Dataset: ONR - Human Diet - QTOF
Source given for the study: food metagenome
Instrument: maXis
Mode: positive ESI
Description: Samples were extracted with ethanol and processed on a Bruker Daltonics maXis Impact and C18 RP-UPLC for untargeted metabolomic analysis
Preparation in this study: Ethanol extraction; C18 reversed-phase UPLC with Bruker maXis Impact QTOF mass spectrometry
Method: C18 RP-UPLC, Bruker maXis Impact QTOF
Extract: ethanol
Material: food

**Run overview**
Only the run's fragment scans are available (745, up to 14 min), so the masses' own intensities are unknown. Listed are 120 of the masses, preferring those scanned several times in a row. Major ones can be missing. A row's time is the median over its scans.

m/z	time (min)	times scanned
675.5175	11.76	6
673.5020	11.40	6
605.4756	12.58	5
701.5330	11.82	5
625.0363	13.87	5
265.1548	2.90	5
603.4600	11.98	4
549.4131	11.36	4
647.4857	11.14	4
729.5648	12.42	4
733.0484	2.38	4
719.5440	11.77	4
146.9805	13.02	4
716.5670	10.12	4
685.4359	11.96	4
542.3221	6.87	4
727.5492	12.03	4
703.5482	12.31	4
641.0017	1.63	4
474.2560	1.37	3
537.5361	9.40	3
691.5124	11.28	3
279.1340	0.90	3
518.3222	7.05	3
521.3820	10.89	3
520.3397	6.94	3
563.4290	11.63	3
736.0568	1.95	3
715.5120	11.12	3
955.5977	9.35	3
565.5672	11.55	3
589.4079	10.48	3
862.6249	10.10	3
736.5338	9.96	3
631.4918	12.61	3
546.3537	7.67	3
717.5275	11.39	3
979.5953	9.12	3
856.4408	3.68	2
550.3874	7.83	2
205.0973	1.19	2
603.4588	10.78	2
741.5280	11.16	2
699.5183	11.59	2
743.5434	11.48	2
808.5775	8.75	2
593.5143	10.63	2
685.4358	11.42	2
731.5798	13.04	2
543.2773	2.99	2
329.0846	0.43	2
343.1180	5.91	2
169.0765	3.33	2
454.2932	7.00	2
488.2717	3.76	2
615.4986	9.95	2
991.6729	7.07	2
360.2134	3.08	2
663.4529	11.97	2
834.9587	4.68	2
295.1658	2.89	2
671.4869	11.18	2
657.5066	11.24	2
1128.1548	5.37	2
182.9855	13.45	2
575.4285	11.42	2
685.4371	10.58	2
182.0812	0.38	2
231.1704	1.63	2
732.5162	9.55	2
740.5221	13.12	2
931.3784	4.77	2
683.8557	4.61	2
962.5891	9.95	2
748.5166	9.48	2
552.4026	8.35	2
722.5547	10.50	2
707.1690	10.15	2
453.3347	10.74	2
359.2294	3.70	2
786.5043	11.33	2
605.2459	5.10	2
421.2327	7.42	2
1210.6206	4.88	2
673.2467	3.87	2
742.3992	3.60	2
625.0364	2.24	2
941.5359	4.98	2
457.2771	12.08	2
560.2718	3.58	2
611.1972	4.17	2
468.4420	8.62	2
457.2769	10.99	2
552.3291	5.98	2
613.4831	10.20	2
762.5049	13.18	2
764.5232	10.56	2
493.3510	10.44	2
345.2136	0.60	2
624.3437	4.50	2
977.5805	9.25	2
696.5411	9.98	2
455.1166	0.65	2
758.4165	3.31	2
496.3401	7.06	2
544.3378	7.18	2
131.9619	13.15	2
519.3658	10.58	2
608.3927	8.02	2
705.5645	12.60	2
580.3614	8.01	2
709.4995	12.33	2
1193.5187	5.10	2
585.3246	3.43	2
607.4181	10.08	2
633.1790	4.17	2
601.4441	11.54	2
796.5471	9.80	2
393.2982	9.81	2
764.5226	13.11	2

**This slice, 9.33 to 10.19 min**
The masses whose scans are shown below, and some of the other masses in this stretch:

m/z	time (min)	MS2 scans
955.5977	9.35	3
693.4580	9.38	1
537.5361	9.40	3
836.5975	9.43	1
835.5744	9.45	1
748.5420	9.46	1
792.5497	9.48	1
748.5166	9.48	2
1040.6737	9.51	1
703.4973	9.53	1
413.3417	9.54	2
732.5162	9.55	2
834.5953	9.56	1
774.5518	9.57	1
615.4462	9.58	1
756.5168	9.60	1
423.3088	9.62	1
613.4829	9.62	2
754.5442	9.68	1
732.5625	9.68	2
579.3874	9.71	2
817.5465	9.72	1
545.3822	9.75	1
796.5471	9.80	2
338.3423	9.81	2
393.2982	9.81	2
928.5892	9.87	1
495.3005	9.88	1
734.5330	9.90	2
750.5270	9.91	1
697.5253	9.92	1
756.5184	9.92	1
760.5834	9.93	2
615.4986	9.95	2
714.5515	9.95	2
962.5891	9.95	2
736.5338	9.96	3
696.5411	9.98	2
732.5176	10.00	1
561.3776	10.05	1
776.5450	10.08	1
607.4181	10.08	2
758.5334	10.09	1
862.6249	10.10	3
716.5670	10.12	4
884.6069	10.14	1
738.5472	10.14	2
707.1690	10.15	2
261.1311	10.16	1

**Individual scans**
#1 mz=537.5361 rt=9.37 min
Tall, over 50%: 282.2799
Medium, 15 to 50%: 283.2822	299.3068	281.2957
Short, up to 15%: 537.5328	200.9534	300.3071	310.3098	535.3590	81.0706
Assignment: Tentatively N-[2-(hexadecanoylamino)ethyl]hexadecanamide, CCCCCCCCCCCCCCCC(=O)NCCNC(=O)CCCCCCCCCCCCCCC or a related isomer (C34H68N2O2, [M+H]+). (p = 0.68).
Peak assignments: m/z 281.2957 C18H37N2+ | m/z 282.2799 C18H36NO+ | m/z 299.3068 C18H39N2O+ | m/z 537.5328 C34H69N2O2+ precursor

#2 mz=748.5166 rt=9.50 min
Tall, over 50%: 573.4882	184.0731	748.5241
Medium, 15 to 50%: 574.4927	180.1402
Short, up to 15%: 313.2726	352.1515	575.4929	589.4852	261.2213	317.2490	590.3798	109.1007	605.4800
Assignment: Likely formula C39H74NO10P ([M+H]+, ion C39H75NO10P+). (p = 0.76). Likely class: Glycerophospholipids.
Peak assignments: m/z 109.1007 C8H13+ | m/z 184.0731 C5H15NO4P+ | m/z 261.2213 C18H29O+ | m/z 317.2490 C21H33O2+ | m/z 352.1515 C14H27NO7P+ | m/z 573.4882 C37H65O4+ | m/z 589.4852 C37H65O5+ | m/z 605.4800 C37H65O6+

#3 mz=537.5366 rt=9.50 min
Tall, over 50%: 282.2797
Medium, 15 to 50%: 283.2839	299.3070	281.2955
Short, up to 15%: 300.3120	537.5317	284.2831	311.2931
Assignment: Tentatively N-[2-(hexadecanoylamino)ethyl]hexadecanamide, CCCCCCCCCCCCCCCC(=O)NCCNC(=O)CCCCCCCCCCCCCCC or a related isomer (C34H68N2O2, [M+H]+). (p = 0.68).
Peak assignments: m/z 281.2955 C18H37N2+ | m/z 282.2797 C18H36NO+ | m/z 299.3070 C18H39N2O+ | m/z 537.5317 C34H69N2O2+ precursor

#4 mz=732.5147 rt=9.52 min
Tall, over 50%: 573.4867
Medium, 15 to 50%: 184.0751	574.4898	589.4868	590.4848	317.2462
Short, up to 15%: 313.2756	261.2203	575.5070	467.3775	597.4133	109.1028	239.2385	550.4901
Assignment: Tentative composition C39H75NO9P+. (p = 0.61).
Peak assignments: m/z 184.0751 C12H10NO+ | m/z 573.4867 C37H65O4+ | m/z 590.4848 C37H67O3P+• | m/z 597.4133 C30H62O9P+ (loss of C9H13N)

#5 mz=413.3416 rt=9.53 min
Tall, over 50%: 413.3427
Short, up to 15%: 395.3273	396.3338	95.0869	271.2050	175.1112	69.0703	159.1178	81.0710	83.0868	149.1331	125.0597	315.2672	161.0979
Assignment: Ion formula C28H45O2+; adduct and structure open.

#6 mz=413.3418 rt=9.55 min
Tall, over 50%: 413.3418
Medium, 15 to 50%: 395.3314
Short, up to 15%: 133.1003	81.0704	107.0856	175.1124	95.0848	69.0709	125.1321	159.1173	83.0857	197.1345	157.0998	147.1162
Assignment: Likely formula C28H44O2 ([M+H]+, ion C28H45O2+). (p = 0.91).
Candidates for C28H44O2 [M+H]+, with the chance of each: 0.49 1alpha-hydroxyvitamin D2, C=C1C(=CC=C2CCCC3(C)C2CCC3C(C)C=CC(C)C(C)C)CC(O)CC1O | 0.12 C=C1CC(O)C(O)CC1=CC=C1CCCC2(C)C1CCC2C(C)C=CC(C)C(C)C | 0.06 CC(C)C(C)C=CC(C)C1CCC2(C)C(=CC=C3CC(O)CCC3=O)CCCC12C | 0.04 C=C1CC(=CC=C2CCCC3(C)C2CCC3C(C)C=CC(C)C(C)C)C(O)CC1O | 0.04 C=C1CCC(O)(O)CC1=CC=C1CCCC2(C)C1CCC2C(C)C=CC(C)C(C)C | 0.25 something else
Peak assignments: m/z 69.0709 C5H9+ | m/z 81.0704 C6H9+ | m/z 83.0857 C6H11+ | m/z 95.0848 C7H11+ | m/z 107.0856 C8H11+ | m/z 125.1321 C9H17+ | m/z 147.1162 C11H15+ | m/z 159.1173 C12H15+ | m/z 175.1124 C12H15O+ | m/z 395.3314 C28H43O+ (loss of H2O) | m/z 413.3418 C28H45O2+ precursor

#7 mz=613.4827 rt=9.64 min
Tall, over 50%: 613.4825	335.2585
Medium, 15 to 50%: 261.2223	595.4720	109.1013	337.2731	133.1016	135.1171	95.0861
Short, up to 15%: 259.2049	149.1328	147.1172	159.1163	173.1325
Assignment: Ion formula C39H65O5+; adduct and structure open. (p = 1.00).
Peak assignments: m/z 95.0861 C7H11+ | m/z 109.1013 C8H13+ | m/z 133.1016 C10H13+ | m/z 135.1171 C10H15+ | m/z 147.1172 C11H15+ | m/z 149.1328 C11H17+ | m/z 159.1163 C12H15+ | m/z 173.1325 C13H17+ | m/z 261.2223 C18H29O+ | m/z 335.2585 C21H35O3+ | m/z 337.2731 C21H37O3+ | m/z 595.4720 C39H63O4+ (loss of H2O) | m/z 613.4825 C39H65O5+ precursor

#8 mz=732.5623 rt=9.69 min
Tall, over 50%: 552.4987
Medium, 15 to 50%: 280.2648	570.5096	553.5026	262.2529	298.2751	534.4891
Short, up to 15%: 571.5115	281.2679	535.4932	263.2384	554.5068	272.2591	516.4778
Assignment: Likely formula C40H77NO10 ([M+H]+, ion C40H78NO10+). (p = 0.99).
Peak assignments: m/z 262.2529 C18H32N+ | m/z 263.2384 C18H31O+ | m/z 272.2591 C16H34NO2+ | m/z 280.2648 C18H34NO+ | m/z 298.2751 C18H36NO2+ | m/z 534.4891 C34H64NO3+ (loss of C6H14O7) | m/z 552.4987 C34H66NO4+ (loss of C6H12O6) | m/z 570.5096 C34H68NO5+ (loss of C6H10O5)

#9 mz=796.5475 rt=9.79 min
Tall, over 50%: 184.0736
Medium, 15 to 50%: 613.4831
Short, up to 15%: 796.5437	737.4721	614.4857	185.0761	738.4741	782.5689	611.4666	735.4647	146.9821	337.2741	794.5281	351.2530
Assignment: Tentative composition C42H80NNaO9P+. (p = 0.64).
Peak assignments: m/z 737.4721 C39H71NaO9P+ (loss of C3H9N) | m/z 796.5437 C42H80NNaO9P+ precursor

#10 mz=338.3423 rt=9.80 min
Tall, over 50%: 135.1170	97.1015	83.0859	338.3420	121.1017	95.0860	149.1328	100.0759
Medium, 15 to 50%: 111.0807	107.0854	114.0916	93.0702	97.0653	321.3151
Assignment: Likely formula C22H43NO ([M+H]+, ion C22H44NO+). (p = 0.97).
Peak assignments: m/z 83.0859 C6H11+ | m/z 93.0702 C7H9+ | m/z 95.0860 C7H11+ | m/z 97.0653 C6H9O+ | m/z 97.1015 C7H13+ | m/z 100.0759 C5H10NO+ | m/z 107.0854 C8H11+ | m/z 111.0807 C7H11O+ | m/z 114.0916 C6H12NO+ | m/z 121.1017 C9H13+ | m/z 135.1170 C10H15+ | m/z 149.1328 C11H17+ | m/z 321.3151 C22H41O+ (loss of NH3) | m/z 338.3420 C22H44NO+ precursor

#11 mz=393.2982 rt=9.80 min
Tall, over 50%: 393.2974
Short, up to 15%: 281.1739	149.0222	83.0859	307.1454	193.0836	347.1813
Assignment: Tentatively Di(2-ethylhexyl) adipate, CCCCC(CC)COC(=O)CCCCC(=O)OCC(CC)CCCC (C22H42O4, [M+Na]+).

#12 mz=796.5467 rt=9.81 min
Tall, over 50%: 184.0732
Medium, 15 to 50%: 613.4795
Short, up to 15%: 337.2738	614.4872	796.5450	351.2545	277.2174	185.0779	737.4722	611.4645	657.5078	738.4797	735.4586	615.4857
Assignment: Tentative composition C42H80NNaO9P+. (p = 0.64).
Peak assignments: m/z 277.2174 C18H29O2+ | m/z 337.2738 C21H37O3+ | m/z 351.2545 C21H35O4+ | m/z 614.4872 C33H70NNaO5P+ (loss of C9H10O4) | m/z 737.4722 C39H71NaO9P+ (loss of C3H9N) | m/z 796.5450 C42H80NNaO9P+ precursor

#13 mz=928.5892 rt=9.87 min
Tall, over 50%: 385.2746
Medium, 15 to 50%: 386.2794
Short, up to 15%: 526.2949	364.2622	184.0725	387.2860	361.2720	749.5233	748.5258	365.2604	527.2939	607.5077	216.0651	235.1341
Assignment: Tentative composition C47H88NNaO13P+. Another ion of the same compound would help confirm this. (p = 0.69).
Peak assignments: m/z 385.2746 C25H37O3+ | m/z 526.2949 C27H45NO7P+

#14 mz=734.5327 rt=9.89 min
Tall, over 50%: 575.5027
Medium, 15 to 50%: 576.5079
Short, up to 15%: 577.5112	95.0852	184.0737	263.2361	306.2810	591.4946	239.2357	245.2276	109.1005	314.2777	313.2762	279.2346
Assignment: Tentative composition C39H77NO9P+. (p = 0.59).
Peak assignments: m/z 95.0852 C7H11+ | m/z 184.0737 C5H15NO4P+ | m/z 575.5027 C37H67O4+

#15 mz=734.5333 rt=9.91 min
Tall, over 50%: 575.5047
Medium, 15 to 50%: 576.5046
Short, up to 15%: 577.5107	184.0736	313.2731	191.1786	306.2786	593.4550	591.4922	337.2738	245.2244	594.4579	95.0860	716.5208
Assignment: Tentative composition C39H77NO9P+. (p = 0.59).
Peak assignments: m/z 184.0736 C5H15NO4P+ | m/z 306.2786 C20H36NO+ | m/z 575.5047 C37H67O4+ | m/z 593.4550 C32H66O7P+ (loss of C7H11NO2)

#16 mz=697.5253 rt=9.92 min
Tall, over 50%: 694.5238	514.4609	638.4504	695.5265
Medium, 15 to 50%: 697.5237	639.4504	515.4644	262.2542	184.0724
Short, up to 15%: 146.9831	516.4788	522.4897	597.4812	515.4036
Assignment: Ion formula C37H75N2NaO6P+; adduct and structure open.

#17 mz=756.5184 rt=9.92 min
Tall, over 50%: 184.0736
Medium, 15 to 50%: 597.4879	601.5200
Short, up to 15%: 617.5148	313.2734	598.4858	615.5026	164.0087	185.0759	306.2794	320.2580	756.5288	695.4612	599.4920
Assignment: Ion formula C41H75NO9P+; adduct and structure open. (p = 0.94).
Peak assignments: m/z 184.0736 C5H15NO4P+ | m/z 306.2794 C20H36NO+ | m/z 313.2734 C19H37O3+ | m/z 320.2580 C20H34NO2+ | m/z 598.4858 C38H64NO4+ | m/z 601.5200 C39H69O4+ (loss of C2H6NO5P) | m/z 617.5148 C39H69O5+ (loss of C2H6NO4P)

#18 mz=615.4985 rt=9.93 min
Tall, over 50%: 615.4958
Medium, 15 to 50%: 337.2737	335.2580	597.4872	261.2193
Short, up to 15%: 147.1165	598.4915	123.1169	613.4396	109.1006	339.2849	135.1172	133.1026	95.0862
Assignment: Tentative composition C39H67O5+.
Peak assignments: m/z 95.0862 C7H11+ | m/z 109.1006 C8H13+ | m/z 123.1169 C9H15+ | m/z 135.1172 C10H15+ | m/z 147.1165 C11H15+ | m/z 335.2580 C21H35O3+ | m/z 337.2737 C21H37O3+ | m/z 597.4872 C39H65O4+ (loss of H2O) | m/z 615.4958 C39H67O5+ precursor

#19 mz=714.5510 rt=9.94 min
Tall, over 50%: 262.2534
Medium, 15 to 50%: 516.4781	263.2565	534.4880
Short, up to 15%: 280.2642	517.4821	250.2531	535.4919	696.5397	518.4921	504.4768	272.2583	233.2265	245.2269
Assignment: A weak lead: HexCer 34:2;O3, C40H75NO9, [M+H]+. (p = 0.53).
Peak assignments: m/z 233.2265 C17H29+ | m/z 245.2269 C18H29+ | m/z 250.2531 C17H32N+ | m/z 262.2534 C18H32N+ | m/z 272.2583 C16H34NO2+ | m/z 280.2642 C18H34NO+ | m/z 504.4768 C33H62NO2+ | m/z 516.4781 C34H62NO2+ (loss of C6H14O7) | m/z 534.4880 C34H64NO3+ (loss of C6H12O6) | m/z 696.5397 C40H74NO8+ (loss of H2O)

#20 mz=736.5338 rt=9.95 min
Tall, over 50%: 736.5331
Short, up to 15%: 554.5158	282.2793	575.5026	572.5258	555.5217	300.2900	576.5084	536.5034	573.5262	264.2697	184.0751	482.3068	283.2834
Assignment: Comes out with scan 19, and the two masses fit one molecule, C40H75NO9, as [M+H]+ there and [M+Na]+ here. The ion is then C40H75NNaO9+.
Peak assignments: m/z 184.0751 C12H10NO+ | m/z 264.2697 C18H34N+ | m/z 282.2793 C18H36NO+ | m/z 300.2900 C18H38NO2+ | m/z 554.5158 C34H68NO4+ (loss of C6H7NaO5) | m/z 572.5258 C34H70NO5+ (loss of C6H5NaO4) | m/z 736.5331 C40H75NNaO9+ precursor

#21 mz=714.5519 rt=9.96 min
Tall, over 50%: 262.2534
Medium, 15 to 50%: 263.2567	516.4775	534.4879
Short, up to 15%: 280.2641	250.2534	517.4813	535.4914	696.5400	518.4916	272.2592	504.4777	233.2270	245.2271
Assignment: A weak lead: HexCer 34:2;O3, C40H75NO9, [M+H]+. (p = 0.53).
Peak assignments: m/z 233.2270 C17H29+ | m/z 250.2534 C17H32N+ | m/z 262.2534 C18H32N+ | m/z 272.2592 C16H34NO2+ | m/z 280.2641 C18H34NO+ | m/z 504.4777 C33H62NO2+ | m/z 516.4775 C34H62NO2+ (loss of C6H14O7) | m/z 534.4879 C34H64NO3+ (loss of C6H12O6) | m/z 696.5400 C40H74NO8+ (loss of H2O)

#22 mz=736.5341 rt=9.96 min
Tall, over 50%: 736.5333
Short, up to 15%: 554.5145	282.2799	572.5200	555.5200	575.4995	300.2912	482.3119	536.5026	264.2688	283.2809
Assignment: Appears at about the same time as scan 19, and the two masses fit one molecule, C40H75NO9, as [M+H]+ there and [M+Na]+ here. That would make the ion C40H75NNaO9+.
Peak assignments: m/z 264.2688 C18H34N+ | m/z 282.2799 C18H36NO+ | m/z 300.2912 C18H38NO2+ | m/z 482.3119 C26H44NO7+ | m/z 536.5026 C32H67NNaO3+ | m/z 554.5145 C34H68NO4+ (loss of C6H7NaO5) | m/z 736.5333 C40H75NNaO9+ precursor

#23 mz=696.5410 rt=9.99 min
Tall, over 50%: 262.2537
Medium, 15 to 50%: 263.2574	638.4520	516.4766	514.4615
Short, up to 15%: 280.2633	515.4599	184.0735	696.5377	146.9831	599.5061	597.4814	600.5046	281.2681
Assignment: Elutes with scan 19, and together they fit one molecule, C40H75NO9, as [M+H]+ there and [M+H-H2O]+ here. The ion is then C40H74NO8+.
Peak assignments: m/z 262.2537 C18H32N+ | m/z 280.2633 C18H34NO+ | m/z 514.4615 C34H60NO2+ (loss of C6H14O6) | m/z 599.5061 C39H67O4+ | m/z 696.5377 C40H74NO8+ precursor

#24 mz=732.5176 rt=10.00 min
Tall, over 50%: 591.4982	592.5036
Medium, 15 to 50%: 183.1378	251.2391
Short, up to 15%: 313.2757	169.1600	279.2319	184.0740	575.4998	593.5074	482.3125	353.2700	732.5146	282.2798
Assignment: Ion formula C39H75NO9P+; adduct and structure open. (p = 0.97). Likely class: Glycerophospholipids.
Peak assignments: m/z 169.1600 C11H21O+ | m/z 183.1378 C11H19O2+ | m/z 184.0740 C5H15NO4P+ | m/z 279.2319 C18H31O2+ | m/z 282.2798 C18H36NO+ | m/z 353.2700 C21H37O4+ | m/z 591.4982 C37H67O5+ (loss of C2H8NO4P) | m/z 732.5146 C39H75NO9P+ precursor

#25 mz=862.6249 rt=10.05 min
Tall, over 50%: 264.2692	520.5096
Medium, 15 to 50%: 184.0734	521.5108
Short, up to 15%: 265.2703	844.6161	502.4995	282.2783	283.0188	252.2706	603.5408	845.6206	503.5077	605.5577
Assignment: A weak lead: Hex2Cer 34:1;O2, C46H87NO13, [M+H]+. (p = 0.60).
Peak assignments: m/z 264.2692 C18H34N+ | m/z 502.4995 C34H64NO+ | m/z 520.5096 C34H66NO2+ | m/z 844.6161 C46H86NO12+ (loss of H2O)

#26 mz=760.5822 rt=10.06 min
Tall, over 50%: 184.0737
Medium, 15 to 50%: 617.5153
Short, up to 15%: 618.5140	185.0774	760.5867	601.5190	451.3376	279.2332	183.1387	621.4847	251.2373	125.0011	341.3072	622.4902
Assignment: phosphatidylcholine; PC 34:1; C42H82NO8P; [M+H]+. Sum composition; the individual chains are not resolved.
Peak assignments: m/z 184.0737 C5H15NO4P+ | m/z 279.2332 C18H31O2+ | m/z 601.5190 C39H69O4+ | m/z 617.5153 C39H69O5+ | m/z 618.5140 C39H71O3P+• | m/z 760.5867 C42H83NO8P+ precursor

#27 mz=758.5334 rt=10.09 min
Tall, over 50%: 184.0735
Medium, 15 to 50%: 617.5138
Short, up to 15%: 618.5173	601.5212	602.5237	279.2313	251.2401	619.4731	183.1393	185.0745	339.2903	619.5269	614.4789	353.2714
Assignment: Tentative composition C41H77NO9P+. (p = 0.86).
Peak assignments: m/z 184.0735 C5H15NO4P+ | m/z 601.5212 C39H69O4+ (loss of C2H8NO5P) | m/z 617.5138 C39H69O5+ (loss of C2H8NO4P)

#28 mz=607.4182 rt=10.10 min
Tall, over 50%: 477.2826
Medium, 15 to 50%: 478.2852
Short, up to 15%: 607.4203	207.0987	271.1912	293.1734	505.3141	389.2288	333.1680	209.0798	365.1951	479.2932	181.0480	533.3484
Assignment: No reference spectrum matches. No formula scored well.

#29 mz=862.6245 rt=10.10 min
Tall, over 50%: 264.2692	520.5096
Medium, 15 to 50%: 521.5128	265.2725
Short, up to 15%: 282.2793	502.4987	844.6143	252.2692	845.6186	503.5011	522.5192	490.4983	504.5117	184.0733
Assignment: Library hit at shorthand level: Hex2Cer 18:1;O2/16:0 | C46H87NO13 | [M+H]+.
Peak assignments: m/z 252.2692 C17H34N+ | m/z 264.2692 C18H34N+ | m/z 282.2793 C18H36NO+ | m/z 490.4983 C33H64NO+ | m/z 502.4987 C34H64NO+ | m/z 520.5096 C34H66NO2+ | m/z 844.6143 C46H86NO12+ (loss of H2O)

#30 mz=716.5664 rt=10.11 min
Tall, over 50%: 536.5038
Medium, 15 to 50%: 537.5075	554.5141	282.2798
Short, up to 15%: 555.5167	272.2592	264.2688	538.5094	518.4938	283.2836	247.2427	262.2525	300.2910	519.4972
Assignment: Likely formula C40H77NO9 ([M+H]+, ion C40H78NO9+). (p = 0.99).
Peak assignments: m/z 247.2427 C18H31+ | m/z 264.2688 C18H34N+ | m/z 272.2592 C16H34NO2+ | m/z 282.2798 C18H36NO+ | m/z 518.4938 C34H64NO2+ (loss of C6H14O7) | m/z 536.5038 C34H66NO3+ (loss of C6H12O6) | m/z 554.5141 C34H68NO4+ (loss of C6H10O5)

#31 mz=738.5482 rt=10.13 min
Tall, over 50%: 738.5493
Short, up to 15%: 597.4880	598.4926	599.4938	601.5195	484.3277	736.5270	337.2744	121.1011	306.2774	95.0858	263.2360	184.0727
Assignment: Appears at about the same time as scan 30, and the two masses fit one molecule, C40H77NO9, as [M+H]+ there and [M+Na]+ here. That would make the ion C40H77NNaO9+.
Peak assignments: m/z 95.0858 C7H11+ | m/z 121.1011 C9H13+ | m/z 306.2774 C18H37NNaO+ | m/z 337.2744 C21H37O3+ | m/z 484.3277 C26H46NO7+ | m/z 738.5493 C40H77NNaO9+ precursor

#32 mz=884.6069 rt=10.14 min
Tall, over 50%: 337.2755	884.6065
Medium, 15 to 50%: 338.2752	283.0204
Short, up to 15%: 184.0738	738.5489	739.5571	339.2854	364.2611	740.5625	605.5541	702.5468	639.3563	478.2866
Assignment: Elutes with scan 29, and the two masses fit one molecule, C46H87NO13, as [M+H]+ there and [M+Na]+ here. Likely the lipid Hex2Cer 34:1;O2 (C46H87NO13, [M+Na]+). Another ion of the same compound would help confirm this. (p = 0.75).
Peak assignments: m/z 337.2755 C21H37O3+ | m/z 738.5489 C40H77NNaO9+ (loss of C6H10O4) | m/z 739.5571 C39H79O12+ (loss of C7H8NNaO) | m/z 884.6065 C46H87NNaO13+ precursor

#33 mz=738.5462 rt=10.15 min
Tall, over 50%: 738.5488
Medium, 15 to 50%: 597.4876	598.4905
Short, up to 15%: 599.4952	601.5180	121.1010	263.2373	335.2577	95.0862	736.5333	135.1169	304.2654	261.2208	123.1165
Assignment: Comes out with scan 30, and the two masses fit one molecule, C40H77NO9, as [M+H]+ there and [M+Na]+ here. So this ion is probably C40H77NNaO9+.
Peak assignments: m/z 121.1010 C9H13+ | m/z 263.2373 C18H31O+ | m/z 738.5488 C40H77NNaO9+ precursor

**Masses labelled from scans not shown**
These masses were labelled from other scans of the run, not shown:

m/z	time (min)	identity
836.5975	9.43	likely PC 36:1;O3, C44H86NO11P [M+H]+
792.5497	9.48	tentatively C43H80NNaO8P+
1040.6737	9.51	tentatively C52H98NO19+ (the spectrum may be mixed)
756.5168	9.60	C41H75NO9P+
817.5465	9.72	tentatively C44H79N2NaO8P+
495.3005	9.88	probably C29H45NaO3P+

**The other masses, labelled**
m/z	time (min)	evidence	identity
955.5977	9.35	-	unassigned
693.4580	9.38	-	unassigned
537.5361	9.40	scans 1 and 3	tentatively N-[2-(hexadecanoylamino)ethyl]hexadecanamide or an isomer, C34H68N2O2 [M+H]+, usually a lab contaminant
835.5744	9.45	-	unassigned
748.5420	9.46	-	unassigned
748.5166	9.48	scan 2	probably C39H74NO10P [M+H]+
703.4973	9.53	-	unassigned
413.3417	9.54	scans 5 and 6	probably C28H44O2 [M+H]+
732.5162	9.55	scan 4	tentatively C39H75NO9P+
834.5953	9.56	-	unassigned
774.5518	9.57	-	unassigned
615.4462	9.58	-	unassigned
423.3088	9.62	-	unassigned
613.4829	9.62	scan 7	C39H65O5+
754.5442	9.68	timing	probably [M+Na]+ of the molecule that gives 732.5625 (C40H77NO10)
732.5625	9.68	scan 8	probably C40H77NO10 [M+H]+
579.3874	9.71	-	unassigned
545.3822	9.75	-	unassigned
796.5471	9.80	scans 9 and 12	tentatively C42H80NNaO9P+
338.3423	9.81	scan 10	probably C22H43NO [M+H]+
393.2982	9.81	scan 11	tentatively Di(2-ethylhexyl) adipate, C22H42O4 [M+Na]+, usually a lab contaminant
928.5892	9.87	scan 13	tentatively C47H88NNaO13P+
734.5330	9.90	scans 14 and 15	tentatively C39H77NO9P+
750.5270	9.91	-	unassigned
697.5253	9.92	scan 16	probably C37H75N2NaO6P+
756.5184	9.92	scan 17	C41H75NO9P+
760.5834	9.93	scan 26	PC 34:1, C42H82NO8P [M+H]+
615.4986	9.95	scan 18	tentatively C39H67O5+
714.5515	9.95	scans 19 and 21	tentatively HexCer 34:2;O3, C40H75NO9 [M+H]+
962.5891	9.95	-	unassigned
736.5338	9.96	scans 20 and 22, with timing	probably [M+Na]+ of the molecule that gives 714.5515 (tentatively HexCer 34:2;O3)
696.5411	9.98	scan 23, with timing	probably [M+H-H2O]+ of the molecule that gives 714.5515 (tentatively HexCer 34:2;O3)
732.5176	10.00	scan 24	C39H75NO9P+
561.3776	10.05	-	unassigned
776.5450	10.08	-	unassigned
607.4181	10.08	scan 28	unassigned
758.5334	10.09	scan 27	tentatively C41H77NO9P+
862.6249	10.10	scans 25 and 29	putatively Hex2Cer 18:1;O2/16:0, C46H87NO13 [M+H]+
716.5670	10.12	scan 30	probably C40H77NO9 [M+H]+
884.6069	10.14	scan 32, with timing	probably [M+Na]+ of the molecule that gives 862.6249 (putatively Hex2Cer 18:1;O2/16:0)
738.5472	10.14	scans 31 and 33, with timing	probably [M+Na]+ of the molecule that gives 716.5670 (C40H77NO9)
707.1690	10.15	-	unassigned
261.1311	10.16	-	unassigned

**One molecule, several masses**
- At 9.68 min, 2 masses probably come from one molecule, C40H77NO10: 732.5625 [M+H]+ and 754.5442 [M+Na]+.
- At 9.95 min, 3 masses probably come from one molecule, tentatively HexCer 34:2;O3 (C40H75NO9): 714.5515 [M+H]+, 736.5338 [M+Na]+ and 696.5411 [M+H-H2O]+.
- At 10.10 min, 2 masses probably come from one molecule, putatively Hex2Cer 18:1;O2/16:0 (C46H87NO13): 862.6249 [M+H]+ and 884.6069 [M+Na]+.
- At 10.12 min, 2 masses probably come from one molecule, C40H77NO9: 716.5670 [M+H]+ and 738.5472 [M+Na]+.